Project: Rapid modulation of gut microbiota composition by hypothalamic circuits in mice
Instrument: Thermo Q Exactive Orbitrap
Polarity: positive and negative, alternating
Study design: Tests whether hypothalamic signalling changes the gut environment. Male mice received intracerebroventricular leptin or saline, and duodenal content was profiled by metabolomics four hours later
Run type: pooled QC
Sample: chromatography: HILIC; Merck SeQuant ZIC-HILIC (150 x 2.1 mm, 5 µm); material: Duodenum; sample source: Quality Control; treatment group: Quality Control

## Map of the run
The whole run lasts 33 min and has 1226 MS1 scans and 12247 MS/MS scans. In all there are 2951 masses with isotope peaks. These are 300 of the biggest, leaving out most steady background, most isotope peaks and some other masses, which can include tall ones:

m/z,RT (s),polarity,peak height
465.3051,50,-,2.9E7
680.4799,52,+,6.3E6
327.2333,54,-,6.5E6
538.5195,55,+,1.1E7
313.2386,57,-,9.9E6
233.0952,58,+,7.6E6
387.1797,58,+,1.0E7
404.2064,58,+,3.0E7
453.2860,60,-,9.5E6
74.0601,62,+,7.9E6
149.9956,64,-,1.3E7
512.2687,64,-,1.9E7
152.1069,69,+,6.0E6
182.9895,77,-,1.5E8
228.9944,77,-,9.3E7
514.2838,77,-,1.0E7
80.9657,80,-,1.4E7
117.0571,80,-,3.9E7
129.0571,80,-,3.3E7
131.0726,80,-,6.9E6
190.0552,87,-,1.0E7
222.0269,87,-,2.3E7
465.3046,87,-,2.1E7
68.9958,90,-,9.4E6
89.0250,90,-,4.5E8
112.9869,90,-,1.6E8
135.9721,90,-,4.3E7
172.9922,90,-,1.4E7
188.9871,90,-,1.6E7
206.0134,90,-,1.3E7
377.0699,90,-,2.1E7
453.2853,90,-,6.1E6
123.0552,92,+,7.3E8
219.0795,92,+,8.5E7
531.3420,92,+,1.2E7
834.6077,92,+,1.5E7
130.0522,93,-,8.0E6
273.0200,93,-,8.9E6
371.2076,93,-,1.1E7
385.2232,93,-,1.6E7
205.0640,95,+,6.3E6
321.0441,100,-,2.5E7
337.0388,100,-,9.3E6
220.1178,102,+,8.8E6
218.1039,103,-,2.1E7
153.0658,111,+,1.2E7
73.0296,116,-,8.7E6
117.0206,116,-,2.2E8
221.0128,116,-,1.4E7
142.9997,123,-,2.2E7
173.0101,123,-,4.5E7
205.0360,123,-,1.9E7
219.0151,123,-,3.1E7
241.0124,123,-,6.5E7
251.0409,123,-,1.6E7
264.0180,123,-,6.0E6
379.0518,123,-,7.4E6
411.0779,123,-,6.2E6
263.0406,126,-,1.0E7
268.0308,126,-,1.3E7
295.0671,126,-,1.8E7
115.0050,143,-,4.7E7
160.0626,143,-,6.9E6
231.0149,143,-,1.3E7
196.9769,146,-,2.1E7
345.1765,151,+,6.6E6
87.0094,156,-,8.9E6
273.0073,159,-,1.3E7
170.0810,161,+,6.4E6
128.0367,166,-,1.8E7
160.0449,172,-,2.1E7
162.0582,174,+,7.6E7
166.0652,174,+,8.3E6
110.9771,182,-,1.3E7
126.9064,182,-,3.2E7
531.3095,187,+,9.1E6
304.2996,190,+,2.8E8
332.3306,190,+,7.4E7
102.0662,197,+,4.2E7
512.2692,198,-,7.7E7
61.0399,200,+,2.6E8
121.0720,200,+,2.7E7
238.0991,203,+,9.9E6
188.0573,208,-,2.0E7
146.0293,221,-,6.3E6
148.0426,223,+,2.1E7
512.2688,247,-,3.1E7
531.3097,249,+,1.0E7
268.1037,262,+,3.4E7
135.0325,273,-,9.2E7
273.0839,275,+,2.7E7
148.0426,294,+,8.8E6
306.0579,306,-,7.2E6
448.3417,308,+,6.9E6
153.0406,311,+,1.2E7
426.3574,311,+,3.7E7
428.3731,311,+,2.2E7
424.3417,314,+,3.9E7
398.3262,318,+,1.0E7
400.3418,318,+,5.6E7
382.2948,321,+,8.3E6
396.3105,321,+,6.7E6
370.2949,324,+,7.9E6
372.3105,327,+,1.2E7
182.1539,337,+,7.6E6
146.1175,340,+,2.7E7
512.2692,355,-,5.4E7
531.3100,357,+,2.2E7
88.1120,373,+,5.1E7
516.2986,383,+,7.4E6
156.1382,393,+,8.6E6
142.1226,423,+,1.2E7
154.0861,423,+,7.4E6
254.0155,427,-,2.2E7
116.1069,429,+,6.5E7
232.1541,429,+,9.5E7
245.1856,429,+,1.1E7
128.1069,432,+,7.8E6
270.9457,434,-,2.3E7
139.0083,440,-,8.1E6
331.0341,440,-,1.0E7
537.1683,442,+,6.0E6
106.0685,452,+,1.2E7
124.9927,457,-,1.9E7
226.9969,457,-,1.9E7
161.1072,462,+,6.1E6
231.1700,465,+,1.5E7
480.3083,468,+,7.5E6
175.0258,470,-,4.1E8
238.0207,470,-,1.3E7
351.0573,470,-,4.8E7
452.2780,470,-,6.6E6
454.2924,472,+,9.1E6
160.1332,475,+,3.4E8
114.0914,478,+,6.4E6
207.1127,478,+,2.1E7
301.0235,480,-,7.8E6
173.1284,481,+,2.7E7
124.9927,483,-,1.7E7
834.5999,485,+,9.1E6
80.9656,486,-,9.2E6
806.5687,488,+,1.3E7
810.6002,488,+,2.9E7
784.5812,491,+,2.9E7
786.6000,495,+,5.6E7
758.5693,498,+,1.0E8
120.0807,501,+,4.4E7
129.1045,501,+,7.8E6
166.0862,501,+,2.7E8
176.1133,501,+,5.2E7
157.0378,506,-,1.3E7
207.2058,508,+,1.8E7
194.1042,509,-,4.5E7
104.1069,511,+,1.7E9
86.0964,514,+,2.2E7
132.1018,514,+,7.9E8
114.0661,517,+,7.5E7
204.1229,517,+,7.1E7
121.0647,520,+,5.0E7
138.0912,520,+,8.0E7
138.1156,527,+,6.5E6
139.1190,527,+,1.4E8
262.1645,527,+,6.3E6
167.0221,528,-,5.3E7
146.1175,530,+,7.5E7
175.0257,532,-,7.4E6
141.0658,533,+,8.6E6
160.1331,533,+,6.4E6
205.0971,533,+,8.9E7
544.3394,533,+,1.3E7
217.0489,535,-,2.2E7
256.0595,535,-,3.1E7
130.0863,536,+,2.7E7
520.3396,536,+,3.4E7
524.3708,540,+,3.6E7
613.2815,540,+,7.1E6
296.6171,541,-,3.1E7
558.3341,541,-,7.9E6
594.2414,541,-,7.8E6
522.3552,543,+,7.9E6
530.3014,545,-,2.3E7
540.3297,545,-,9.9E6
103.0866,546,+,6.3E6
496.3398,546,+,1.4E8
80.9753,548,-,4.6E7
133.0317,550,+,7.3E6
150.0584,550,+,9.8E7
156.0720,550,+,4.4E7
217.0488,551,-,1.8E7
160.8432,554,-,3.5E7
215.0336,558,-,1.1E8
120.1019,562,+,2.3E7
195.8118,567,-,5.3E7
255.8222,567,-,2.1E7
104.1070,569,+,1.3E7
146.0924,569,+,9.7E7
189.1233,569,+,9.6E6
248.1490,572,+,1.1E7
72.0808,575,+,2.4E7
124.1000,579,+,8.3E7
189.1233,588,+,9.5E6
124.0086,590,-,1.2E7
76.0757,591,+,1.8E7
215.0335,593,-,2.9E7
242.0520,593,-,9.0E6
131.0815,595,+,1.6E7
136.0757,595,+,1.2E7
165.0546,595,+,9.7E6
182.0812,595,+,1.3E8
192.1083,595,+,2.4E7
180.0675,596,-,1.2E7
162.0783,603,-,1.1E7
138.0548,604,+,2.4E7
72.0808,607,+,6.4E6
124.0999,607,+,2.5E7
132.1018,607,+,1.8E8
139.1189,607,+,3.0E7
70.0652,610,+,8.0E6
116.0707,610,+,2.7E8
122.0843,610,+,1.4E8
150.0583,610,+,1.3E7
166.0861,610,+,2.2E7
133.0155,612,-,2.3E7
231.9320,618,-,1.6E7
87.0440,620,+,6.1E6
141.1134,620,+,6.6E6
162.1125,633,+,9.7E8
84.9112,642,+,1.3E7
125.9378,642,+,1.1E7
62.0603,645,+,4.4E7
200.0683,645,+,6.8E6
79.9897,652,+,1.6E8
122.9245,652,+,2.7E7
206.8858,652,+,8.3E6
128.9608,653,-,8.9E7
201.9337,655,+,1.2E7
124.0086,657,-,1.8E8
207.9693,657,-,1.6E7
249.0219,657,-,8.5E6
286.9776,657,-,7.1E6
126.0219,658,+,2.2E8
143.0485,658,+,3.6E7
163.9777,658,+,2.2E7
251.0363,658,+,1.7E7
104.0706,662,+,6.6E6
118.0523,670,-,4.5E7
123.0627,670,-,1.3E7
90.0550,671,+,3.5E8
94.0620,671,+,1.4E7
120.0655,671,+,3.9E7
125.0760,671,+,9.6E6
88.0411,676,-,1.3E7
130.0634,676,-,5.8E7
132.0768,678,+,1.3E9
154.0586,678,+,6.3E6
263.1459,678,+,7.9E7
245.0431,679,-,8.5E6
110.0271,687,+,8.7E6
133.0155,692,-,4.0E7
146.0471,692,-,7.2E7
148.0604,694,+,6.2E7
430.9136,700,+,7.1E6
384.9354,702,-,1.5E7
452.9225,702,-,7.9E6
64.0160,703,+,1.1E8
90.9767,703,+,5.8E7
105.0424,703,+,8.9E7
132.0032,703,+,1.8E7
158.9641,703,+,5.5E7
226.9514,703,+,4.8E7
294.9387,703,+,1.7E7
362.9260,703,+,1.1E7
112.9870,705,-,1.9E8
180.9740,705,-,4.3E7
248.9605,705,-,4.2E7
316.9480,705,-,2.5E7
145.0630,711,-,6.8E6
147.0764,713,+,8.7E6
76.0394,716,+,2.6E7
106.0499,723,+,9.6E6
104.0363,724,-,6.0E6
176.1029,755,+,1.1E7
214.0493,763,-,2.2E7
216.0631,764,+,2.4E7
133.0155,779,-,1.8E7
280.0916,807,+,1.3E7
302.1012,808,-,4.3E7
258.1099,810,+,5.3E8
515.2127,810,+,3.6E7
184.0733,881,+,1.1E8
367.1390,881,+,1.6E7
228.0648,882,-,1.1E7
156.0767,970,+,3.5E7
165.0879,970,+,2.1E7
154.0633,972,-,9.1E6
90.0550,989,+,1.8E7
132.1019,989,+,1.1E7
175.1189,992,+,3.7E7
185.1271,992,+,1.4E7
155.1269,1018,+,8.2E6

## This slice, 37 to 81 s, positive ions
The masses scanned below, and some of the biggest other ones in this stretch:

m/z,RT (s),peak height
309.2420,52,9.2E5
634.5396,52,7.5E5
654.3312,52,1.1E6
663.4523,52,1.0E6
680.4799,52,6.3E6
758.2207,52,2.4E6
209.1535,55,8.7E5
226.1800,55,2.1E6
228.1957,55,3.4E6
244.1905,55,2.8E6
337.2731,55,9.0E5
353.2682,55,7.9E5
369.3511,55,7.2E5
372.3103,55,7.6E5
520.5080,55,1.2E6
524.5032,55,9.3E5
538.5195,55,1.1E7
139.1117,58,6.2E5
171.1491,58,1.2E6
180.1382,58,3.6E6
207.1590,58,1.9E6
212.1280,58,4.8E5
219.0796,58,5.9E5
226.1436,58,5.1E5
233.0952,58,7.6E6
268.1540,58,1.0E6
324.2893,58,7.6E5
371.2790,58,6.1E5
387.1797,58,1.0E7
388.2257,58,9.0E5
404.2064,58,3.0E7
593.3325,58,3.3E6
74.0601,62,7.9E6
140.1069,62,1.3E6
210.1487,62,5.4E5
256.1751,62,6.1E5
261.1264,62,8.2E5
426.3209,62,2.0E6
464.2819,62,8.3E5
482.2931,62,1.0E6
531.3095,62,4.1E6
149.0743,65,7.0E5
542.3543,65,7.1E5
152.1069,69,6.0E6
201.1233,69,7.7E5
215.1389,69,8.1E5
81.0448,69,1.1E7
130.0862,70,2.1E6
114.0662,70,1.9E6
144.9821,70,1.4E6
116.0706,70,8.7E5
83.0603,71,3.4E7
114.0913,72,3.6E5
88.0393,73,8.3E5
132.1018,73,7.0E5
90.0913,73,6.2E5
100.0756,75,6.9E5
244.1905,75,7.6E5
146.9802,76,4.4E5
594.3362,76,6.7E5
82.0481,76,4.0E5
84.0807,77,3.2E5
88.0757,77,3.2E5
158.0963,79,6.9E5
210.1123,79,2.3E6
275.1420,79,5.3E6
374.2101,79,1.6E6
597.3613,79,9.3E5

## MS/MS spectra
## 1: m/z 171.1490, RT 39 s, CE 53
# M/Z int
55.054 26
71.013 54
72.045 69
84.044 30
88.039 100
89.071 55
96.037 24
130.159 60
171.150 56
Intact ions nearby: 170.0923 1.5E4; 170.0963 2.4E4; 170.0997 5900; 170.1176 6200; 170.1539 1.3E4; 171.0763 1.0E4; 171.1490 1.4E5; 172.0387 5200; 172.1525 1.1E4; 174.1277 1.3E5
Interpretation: Ion C9H19N2O+, likely [M+H]+ of C9H18N2O; structure open. Some main peaks are unassigned, so the spectrum may be mixed.

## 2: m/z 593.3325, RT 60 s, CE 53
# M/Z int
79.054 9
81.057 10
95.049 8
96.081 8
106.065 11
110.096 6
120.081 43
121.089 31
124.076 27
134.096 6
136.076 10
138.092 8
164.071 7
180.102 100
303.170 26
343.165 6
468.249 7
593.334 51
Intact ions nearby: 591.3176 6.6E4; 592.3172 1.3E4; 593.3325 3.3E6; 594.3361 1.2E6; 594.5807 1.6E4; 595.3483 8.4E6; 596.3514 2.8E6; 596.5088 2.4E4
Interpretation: Tentatively Urobilinogen, CCC1=C(C)C(Cc2[nH]c(Cc3[nH]c(CC4NC(=O)C(C)=C4CC)c(C)c3CCC(=O)O)c(CCC(=O)O)c2C)NC1=O (C33H44N4O6, [M+H]+). Confidence 0.67.
Chance of each structure for C33H44N4O6 [M+H]+:
- Urobilinogen, CCC1=C(C)C(Cc2[nH]c(Cc3[nH]c(CC4NC(=O)C(C)=C4CC)c(C)c3CCC(=O)O)c(CCC(=O)O)c2C)NC1=O: 0.67
- CCC1=C(C)C(Cc2[nH]c(Cc3[nH]c(CC4NC(=O)C(CC)=C4C)c(C)c3CCC(=O)O)c(CCC(=O)O)c2C)NC1=O: 0.06
- other: 0.27
Peak formulas, by exact mass:
- 79.054: C6H7+
- 95.049: C6H7O+
- 96.081: C6H10N+
- 106.065: C7H8N+
- 110.096: C7H12N+
- 120.081: C8H10N+
- 121.089: C8H11N+•
- 124.076: C7H10NO+
- 134.096: C9H12N+
- 136.076: C8H10NO+
- 138.092: C8H12NO+
- 164.071: C9H10NO2+
- 180.102: C10H14NO2+
- 303.170: C17H23N2O3+
- 343.165: C19H23N2O4+
- 468.249: C26H34N3O5+
- 593.334: C33H45N4O6+ (precursor)

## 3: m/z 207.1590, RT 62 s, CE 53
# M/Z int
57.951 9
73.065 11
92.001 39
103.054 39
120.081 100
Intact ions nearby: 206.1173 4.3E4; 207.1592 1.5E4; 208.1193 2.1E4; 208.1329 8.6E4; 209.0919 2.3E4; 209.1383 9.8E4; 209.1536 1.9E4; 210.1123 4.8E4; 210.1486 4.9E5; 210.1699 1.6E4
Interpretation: Low-mass fragments fit 120.081 C8H10N+, 73.065 C4H9O+. Often a marker: 120.081 (phenylalanine immonium); isomers are possible. No formula scored well. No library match.

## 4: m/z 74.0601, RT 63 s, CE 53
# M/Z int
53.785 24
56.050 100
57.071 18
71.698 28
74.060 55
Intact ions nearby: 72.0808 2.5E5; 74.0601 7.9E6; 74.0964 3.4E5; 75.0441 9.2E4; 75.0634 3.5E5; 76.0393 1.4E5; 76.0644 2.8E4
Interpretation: Tentatively Aminoacetone, CC(=O)CN (C3H7NO, [M+H]+). Confidence 0.50.
Chance of each structure for C3H7NO [M+H]+:
- Aminoacetone, CC(=O)CN: 0.50
- other: 0.50
Peak formulas, by exact mass:
- 56.050: C3H6N+ (loss of H2O)
- 74.060: C3H8NO+ (precursor)

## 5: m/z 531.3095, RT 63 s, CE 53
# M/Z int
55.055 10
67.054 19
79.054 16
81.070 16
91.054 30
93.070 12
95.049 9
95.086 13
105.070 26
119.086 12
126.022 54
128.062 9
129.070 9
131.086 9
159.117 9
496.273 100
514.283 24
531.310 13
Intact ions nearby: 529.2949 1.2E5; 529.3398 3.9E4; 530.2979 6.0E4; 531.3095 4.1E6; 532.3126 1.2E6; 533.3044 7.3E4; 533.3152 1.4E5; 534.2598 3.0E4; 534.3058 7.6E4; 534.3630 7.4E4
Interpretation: Tentative composition C26H47N2O7S+. This spectrum alone may not be enough to confirm it. Confidence 0.71.
Chance of each structure for C26H43NO7S [M+NH4]+:
- CC(CCC(=O)NCCS(=O)(=O)O)C1CCC2C3C(=O)C(O)C4CC(O)CCC4(C)C3CCC12C (in silico): 0.09
- 7-oxo-taurodeoxycholate, CC(CCC(=O)NCCS(=O)(=O)O)C1CCC2C3C(=O)CC4CC(O)CCC4(C)C3CC(O)C12C: 0.09
- other: 0.82
Peak formulas, by exact mass:
- 55.055: C4H7+
- 67.054: C5H7+
- 79.054: C6H7+
- 81.070: C6H9+
- 91.054: C7H7+
- 93.070: C7H9+
- 95.049: C6H7O+
- 95.086: C7H11+
- 105.070: C8H9+
- 119.086: C9H11+
- 126.022: C2H8NO3S+
- 129.070: C10H9+
- 131.086: C10H11+
- 159.117: C12H15+
- 496.273: C26H42NO6S+ (loss of H2O + NH3)
- 514.283: C26H44NO7S+ (loss of NH3)
- 531.310: C26H47N2O7S+ (precursor)

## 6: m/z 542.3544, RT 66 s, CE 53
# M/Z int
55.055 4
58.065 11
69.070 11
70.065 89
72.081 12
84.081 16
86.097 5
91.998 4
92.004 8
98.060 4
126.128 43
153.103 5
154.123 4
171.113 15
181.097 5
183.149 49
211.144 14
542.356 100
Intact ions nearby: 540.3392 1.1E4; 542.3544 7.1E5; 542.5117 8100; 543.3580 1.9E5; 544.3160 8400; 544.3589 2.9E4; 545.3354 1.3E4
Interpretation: Tentative composition C26H48N5O7+. Confidence 0.75.
Peak formulas, by exact mass:
- 55.055: C4H7+
- 58.065: C3H8N+
- 69.070: C5H9+
- 70.065: C4H8N+
- 72.081: C4H10N+
- 84.081: C5H10N+
- 86.097: C5H12N+
- 91.998: CH2NO4+
- 98.060: C5H8NO+
- 126.128: C8H16N+
- 153.103: C8H13N2O+
- 154.123: C9H16NO+
- 171.113: C8H15N2O2+
- 181.097: C9H13N2O2+
- 183.149: C10H19N2O+
- 211.144: C11H19N2O2+
- 542.356: C26H48N5O7+ (precursor)

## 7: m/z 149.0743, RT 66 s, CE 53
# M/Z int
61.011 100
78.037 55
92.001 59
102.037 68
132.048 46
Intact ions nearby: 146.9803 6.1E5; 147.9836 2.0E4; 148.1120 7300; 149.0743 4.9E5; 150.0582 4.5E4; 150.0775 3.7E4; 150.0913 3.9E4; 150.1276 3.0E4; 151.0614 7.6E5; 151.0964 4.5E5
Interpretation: Likely 3-amino-N-(2-sulfanylethyl)propanamide, NCCC(=O)NCCS (C5H12N2OS, [M+H]+). Confidence 0.72. Likely class: Carboxylic acids and derivatives.
Chance of each structure for C5H12N2OS [M+H]+:
- 3-amino-N-(2-sulfanylethyl)propanamide, NCCC(=O)NCCS: 0.72
- S-(2-aminoethyl) 3-aminopropanethioate, NCCSC(=O)CCN: 0.05
- other: 0.23
Peak formulas, by exact mass:
- 61.011: C2H5S+ (loss of C3H8N2O)
- 78.037: C2H8NS+ (loss of C3H5NO)
- 102.037: C4H8NS+ (loss of CH5NO)
- 132.048: C5H10NOS+ (loss of NH3)

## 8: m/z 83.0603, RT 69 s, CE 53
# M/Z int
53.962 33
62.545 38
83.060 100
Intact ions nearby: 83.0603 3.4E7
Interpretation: Tentative composition C4H7N2+. A better scan would help confirm this.

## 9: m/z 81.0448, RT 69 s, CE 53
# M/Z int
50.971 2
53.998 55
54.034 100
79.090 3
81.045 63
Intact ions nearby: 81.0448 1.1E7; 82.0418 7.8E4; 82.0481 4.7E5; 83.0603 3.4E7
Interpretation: Ion C4H5N2+, likely [M+H]+ of C4H4N2; structure open. Confidence 0.88.
Chance of each structure for C4H4N2 [M+H]+:
- Pyrimidine, c1cncnc1: 0.29
- Pyridazine, c1ccnnc1: 0.07
- Pyrazine, c1cnccn1: 0.07
- other: 0.57
Peak formulas, by exact mass:
- 54.034: C3H4N+ (loss of HCN)
- 81.045: C4H5N2+ (precursor)

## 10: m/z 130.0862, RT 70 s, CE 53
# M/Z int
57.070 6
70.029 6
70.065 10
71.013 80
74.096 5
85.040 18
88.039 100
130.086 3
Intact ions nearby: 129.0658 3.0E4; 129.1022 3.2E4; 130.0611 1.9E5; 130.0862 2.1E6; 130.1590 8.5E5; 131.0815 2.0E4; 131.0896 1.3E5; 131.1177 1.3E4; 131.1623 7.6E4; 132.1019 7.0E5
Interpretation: Ion C6H12NO2+, likely [M+H]+ of C6H11NO2; structure open. Confidence 0.95.
Chance of each structure for C6H11NO2 [M+H]+:
- CC(C)NC(=O)C=CO (in silico): 0.09
- 3-propoxyprop-2-enamide, CCCOC=CC(N)=O: 0.03
- 3-hydroxy-N-propylprop-2-enamide, CCCNC(=O)C=CO: 0.03
- other: 0.85
Peak formulas, by exact mass:
- 57.070: C4H9+ (loss of C2H3NO2)
- 70.029: C3H4NO+ (loss of C3H8O)
- 70.065: C4H8N+ (loss of C2H4O2)
- 71.013: C3H3O2+ (loss of C3H9N)
- 74.096: C4H12N+ (loss of C2O2)
- 88.039: C3H6NO2+ (loss of C3H6)
- 130.086: C6H12NO2+ (precursor)

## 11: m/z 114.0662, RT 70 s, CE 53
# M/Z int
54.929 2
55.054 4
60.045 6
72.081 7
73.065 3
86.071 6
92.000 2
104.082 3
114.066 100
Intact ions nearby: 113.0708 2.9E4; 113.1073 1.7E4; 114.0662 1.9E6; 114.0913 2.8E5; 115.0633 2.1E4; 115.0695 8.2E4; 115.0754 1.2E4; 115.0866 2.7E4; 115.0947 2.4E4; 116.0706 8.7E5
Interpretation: Ion formula C4H8N3O+; adduct and structure open.

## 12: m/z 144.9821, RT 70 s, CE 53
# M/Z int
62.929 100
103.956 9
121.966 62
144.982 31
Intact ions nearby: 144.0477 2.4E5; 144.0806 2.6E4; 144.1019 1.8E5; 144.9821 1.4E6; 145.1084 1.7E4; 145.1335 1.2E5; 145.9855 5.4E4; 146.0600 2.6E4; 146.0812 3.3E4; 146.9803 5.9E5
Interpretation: Reads as inorganic or metal-containing ion. Confidence 0.80.

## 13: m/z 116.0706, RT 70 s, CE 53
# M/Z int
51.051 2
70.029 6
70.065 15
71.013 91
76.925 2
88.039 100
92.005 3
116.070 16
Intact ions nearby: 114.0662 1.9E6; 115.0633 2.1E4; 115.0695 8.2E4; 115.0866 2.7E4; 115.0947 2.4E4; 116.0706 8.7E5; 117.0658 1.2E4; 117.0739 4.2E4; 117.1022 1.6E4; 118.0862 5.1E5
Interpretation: Ion C5H10NO2+, likely [M+H]+ of C5H9NO2; structure open. Confidence 0.97.
Peak formulas, by exact mass:
- 70.029: C3H4NO+ (loss of C2H6O)
- 70.065: C4H8N+ (loss of CH2O2)
- 71.013: C3H3O2+ (loss of C2H7N)
- 88.039: C3H6NO2+ (loss of C2H4)
- 116.070: C5H10NO2+ (precursor)

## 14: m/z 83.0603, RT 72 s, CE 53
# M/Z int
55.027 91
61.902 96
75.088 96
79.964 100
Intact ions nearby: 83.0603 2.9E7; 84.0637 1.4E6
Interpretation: Ion C4H7N2+, likely [M+H]+ of C4H6N2; structure open. Some main peaks are unassigned, so the spectrum may be mixed.

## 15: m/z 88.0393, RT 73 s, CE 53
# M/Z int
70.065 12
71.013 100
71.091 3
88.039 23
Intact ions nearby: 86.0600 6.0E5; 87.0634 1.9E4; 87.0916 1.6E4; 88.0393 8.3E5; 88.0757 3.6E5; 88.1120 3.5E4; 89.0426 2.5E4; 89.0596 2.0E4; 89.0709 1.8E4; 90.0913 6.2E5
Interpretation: Ion formula C3H6NO2+; adduct and structure open. Confidence 1.00.
Peak formulas, by exact mass:
- 71.013: C3H3O2+ (loss of NH3)
- 88.039: C3H6NO2+ (precursor)

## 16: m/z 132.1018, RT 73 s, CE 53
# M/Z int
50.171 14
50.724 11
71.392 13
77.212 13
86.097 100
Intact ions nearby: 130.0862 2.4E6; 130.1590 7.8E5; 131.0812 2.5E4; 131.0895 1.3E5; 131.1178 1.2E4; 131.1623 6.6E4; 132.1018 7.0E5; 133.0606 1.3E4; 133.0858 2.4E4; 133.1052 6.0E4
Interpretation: Tentatively Leucine, CC(C)CC(N)C(=O)O or a related isomer (C6H13NO2, [M+H]+). Confidence 0.51. Likely class: Carboxylic acids and derivatives. A better scan would help confirm this.
Peak formulas, by exact mass:
- 86.097: C5H12N+ (loss of CH2O2)

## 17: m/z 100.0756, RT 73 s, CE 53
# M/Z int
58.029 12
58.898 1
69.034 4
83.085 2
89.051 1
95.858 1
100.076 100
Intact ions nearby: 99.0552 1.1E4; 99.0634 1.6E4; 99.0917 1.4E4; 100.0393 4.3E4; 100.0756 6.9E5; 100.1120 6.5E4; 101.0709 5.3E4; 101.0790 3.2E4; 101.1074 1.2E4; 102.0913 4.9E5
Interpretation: Ion formula C5H10NO+; adduct and structure open. Confidence 0.99.
Peak formulas, by exact mass:
- 58.029: C2H4NO+ (loss of C3H6)
- 69.034: C4H5O+ (loss of CH5N)
- 100.076: C5H10NO+ (precursor)

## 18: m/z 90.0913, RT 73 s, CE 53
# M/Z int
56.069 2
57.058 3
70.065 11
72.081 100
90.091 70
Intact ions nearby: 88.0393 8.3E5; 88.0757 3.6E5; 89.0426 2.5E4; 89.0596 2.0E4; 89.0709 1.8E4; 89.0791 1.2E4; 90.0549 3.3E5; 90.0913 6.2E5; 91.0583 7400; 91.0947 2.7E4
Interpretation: Likely Dimethylethanolamine, CN(C)CCO (C4H11NO, [M+H]+). Confidence 0.77. Likely class: Organonitrogen compounds.
Chance of each structure for C4H11NO [M+H]+:
- Dimethylethanolamine, CN(C)CCO: 0.77
- other: 0.23
Peak formulas, by exact mass:
- 72.081: C4H10N+ (loss of H2O)
- 90.091: C4H12NO+ (precursor)

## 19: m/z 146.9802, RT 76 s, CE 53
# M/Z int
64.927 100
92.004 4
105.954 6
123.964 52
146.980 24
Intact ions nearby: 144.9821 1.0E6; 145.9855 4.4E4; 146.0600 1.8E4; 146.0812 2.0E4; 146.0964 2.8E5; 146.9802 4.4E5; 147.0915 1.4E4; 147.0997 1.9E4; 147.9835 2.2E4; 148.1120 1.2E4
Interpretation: Reads as inorganic or metal-containing ion. Confidence 0.80.

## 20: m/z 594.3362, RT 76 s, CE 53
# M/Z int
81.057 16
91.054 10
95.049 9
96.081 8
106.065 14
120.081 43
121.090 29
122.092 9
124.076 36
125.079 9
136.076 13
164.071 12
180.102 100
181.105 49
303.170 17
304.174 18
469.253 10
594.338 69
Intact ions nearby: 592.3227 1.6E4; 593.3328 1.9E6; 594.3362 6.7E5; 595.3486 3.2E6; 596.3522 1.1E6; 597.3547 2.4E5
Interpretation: Ion C33H45N4O6+, likely [M+H]+ of C33H44N4O6; structure open. What was isolated is the M+1 isotope of that ion. Confidence 0.83.

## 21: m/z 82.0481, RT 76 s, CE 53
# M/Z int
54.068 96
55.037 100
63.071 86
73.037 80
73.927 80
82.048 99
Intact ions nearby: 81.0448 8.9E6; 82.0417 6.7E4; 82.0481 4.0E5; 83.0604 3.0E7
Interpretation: Ion formula C4H5N2+; adduct and structure open. What was isolated is the M+1 isotope of that ion.

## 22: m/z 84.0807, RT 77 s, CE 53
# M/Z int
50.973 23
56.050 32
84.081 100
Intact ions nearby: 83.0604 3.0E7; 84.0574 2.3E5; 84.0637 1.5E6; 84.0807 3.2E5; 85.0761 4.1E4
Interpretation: Ion C5H10N+, likely [M+H]+ of C5H9N; structure open. A better scan would help confirm this. Confidence 0.71. The spectrum may be mixed.
Chance of each structure for C5H9N [M+H]+:
- Pentanenitrile, CCCCC#N: 0.29
- 2-Methylbutyronitrile, CCC(C)C#N: 0.03
- other: 0.68
Peak formulas, by exact mass:
- 56.050: C3H6N+ (loss of C2H4)
- 84.081: C5H10N+ (precursor)

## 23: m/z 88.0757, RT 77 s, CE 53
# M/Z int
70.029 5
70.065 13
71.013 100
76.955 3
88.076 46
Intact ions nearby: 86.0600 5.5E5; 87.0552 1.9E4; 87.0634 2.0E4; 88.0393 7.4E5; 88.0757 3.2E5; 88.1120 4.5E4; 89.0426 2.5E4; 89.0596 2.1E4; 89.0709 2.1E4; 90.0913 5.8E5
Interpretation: Tentative composition C4H10NO+. A better scan would help confirm this. Some main peaks are unassigned, so the spectrum may be mixed. The spectrum may be mixed.

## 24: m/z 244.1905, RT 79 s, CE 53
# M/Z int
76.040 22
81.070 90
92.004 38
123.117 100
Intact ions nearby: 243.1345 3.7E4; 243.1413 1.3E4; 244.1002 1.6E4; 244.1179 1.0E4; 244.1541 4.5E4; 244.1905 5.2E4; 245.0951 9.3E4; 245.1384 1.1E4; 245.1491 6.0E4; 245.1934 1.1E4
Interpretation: Ion formula C13H26NO3+; adduct and structure open. A better scan would help confirm this. Confidence 0.96. The spectrum may be mixed.
Peak formulas, by exact mass:
- 76.040: C2H6NO2+
- 81.070: C6H9+
- 123.117: C9H15+

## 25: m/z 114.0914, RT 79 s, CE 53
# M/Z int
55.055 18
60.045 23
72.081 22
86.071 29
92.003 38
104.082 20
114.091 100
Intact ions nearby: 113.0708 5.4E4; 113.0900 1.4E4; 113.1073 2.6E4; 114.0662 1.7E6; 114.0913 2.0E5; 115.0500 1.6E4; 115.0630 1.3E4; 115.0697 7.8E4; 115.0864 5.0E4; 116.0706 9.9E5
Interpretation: Ion C6H12NO+, likely [M+H]+ of C6H11NO; structure open. The spectrum may be mixed.

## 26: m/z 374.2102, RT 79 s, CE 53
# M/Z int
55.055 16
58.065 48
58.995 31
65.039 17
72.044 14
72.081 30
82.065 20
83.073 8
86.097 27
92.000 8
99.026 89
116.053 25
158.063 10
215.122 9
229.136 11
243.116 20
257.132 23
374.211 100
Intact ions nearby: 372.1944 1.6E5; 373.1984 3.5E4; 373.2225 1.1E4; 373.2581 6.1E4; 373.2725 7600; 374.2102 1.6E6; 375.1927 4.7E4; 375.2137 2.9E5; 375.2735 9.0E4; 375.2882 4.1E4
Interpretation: Ranked ion formulas (unconfirmed): C17H32N3O4S+, score 0.52. If right, neutral C17H31N3O4S, [M+H]+. Under C17H32N3O4S+: peaks explained: 257.132 C12H21N2O2S+, 243.116 C11H19N2O2S+, 215.122 C10H19N2OS+, 158.063 C7H12NOS+, 116.053 C5H10NS+, 99.026 C5H7S+, 86.097 C5H12N+, 82.065 C5H8N+, 72.081 C4H10N+, 72.044 C3H6NO+, 65.039 C5H5+, 58.995 C2H3S+, 58.065 C3H8N+, 55.055 C4H7+. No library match.

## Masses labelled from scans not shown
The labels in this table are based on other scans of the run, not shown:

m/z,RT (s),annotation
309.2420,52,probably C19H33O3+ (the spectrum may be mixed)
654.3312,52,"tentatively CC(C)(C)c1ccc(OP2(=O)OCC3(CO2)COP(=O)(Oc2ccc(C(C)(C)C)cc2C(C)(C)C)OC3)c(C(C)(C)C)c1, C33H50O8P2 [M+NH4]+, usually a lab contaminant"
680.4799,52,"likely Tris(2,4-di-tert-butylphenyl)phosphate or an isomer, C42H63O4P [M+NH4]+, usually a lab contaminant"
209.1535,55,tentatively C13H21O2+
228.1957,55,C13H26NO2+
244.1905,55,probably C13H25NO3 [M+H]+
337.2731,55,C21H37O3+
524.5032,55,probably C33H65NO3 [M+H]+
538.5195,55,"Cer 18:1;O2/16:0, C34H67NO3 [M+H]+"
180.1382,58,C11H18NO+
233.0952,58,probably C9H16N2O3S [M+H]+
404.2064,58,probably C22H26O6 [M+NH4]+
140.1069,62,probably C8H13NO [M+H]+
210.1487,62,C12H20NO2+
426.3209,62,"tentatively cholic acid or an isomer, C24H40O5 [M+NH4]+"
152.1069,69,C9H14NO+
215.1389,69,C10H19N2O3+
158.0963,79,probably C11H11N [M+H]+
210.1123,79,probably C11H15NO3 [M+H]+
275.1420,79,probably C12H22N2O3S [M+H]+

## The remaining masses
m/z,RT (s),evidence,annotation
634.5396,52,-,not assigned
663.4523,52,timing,"probably [M+H]+ of the molecule that gives 680.4799 (likely Tris(2,4-di-tert-butylphenyl)phosphate or an isomer), usually a lab contaminant"
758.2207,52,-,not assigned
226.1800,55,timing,probably [M+H-H2O]+ of the molecule that gives 244.1905 (C13H25NO3)
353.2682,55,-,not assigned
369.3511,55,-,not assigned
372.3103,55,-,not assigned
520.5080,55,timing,probably [M+H-H2O]+ of the molecule that gives 538.5195 (Cer 18:1;O2/16:0)
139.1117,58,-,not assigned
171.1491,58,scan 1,probably C9H18N2O [M+H]+ (the spectrum may be mixed)
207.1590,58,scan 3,not assigned
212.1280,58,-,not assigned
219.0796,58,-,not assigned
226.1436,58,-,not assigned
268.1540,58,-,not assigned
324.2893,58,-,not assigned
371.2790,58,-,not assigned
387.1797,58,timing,probably [M+H]+ of the molecule that gives 404.2064 (C22H26O6)
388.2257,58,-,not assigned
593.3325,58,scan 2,"tentatively Urobilinogen, C33H44N4O6 [M+H]+"
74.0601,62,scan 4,"tentatively Aminoacetone, C3H7NO [M+H]+"
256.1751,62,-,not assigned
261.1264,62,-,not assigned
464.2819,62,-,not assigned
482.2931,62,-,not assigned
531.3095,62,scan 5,tentatively C26H47N2O7S+
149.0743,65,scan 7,"likely 3-amino-N-(2-sulfanylethyl)propanamide, C5H12N2OS [M+H]+"
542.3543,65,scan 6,tentatively C26H48N5O7+
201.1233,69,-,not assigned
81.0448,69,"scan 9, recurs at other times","probably C4H4N2 [M+H]+ (perhaps background, or a peak's tail)"
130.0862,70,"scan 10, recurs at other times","probably C6H11NO2 [M+H]+ (perhaps background, or a peak's tail)"
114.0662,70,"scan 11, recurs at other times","probably C4H8N3O+ (perhaps background, or a peak's tail)"
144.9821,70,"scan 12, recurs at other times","probably an inorganic or metal-containing ion (perhaps background, or a peak's tail)"
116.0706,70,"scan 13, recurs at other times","probably C5H9NO2 [M+H]+ (perhaps background, or a peak's tail)"
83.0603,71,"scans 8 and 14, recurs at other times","probably C4H6N2 [M+H]+ (the spectrum may be mixed) (perhaps background, or a peak's tail)"
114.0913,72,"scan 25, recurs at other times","probably C6H11NO [M+H]+ (the spectrum may be mixed) (perhaps background, or a peak's tail)"
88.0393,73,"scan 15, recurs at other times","C3H6NO2+ (perhaps background, or a peak's tail)"
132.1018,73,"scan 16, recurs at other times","tentatively Leucine or an isomer, C6H13NO2 [M+H]+ (perhaps background, or a peak's tail)"
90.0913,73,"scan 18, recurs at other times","likely Dimethylethanolamine, C4H11NO [M+H]+ (perhaps background, or a peak's tail)"
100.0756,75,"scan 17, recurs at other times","C5H10NO+ (perhaps background, or a peak's tail)"
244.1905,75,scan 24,probably C13H26NO3+ (the spectrum may be mixed)
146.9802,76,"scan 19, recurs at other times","probably an inorganic or metal-containing ion (perhaps background, or a peak's tail)"
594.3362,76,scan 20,perhaps an isotope peak of C33H45N4O6+
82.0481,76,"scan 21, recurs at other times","perhaps an isotope peak of C4H5N2+ (perhaps background, or a peak's tail)"
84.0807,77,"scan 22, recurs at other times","probably C5H9N [M+H]+ (the spectrum may be mixed) (perhaps background, or a peak's tail)"
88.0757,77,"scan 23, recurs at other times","tentatively C4H10NO+ (the spectrum may be mixed) (perhaps background, or a peak's tail)"
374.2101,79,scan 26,not assigned
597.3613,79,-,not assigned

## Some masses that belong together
- At 52 s, 2 masses probably come from one molecule, likely Tris(2,4-di-tert-butylphenyl)phosphate or an isomer (C42H63O4P), usually a lab contaminant: 680.4799 [M+NH4]+ and 663.4523 [M+H]+.
- At 55 s, 2 masses probably come from one molecule, Cer 18:1;O2/16:0 (C34H67NO3): 538.5195 [M+H]+ and 520.5080 [M+H-H2O]+.
- At 55 s, 2 masses probably come from one molecule, C13H25NO3: 244.1905 [M+H]+ and 226.1800 [M+H-H2O]+.
- At 58 s, 2 masses probably come from one molecule, C22H26O6: 404.2064 [M+NH4]+ and 387.1797 [M+H]+.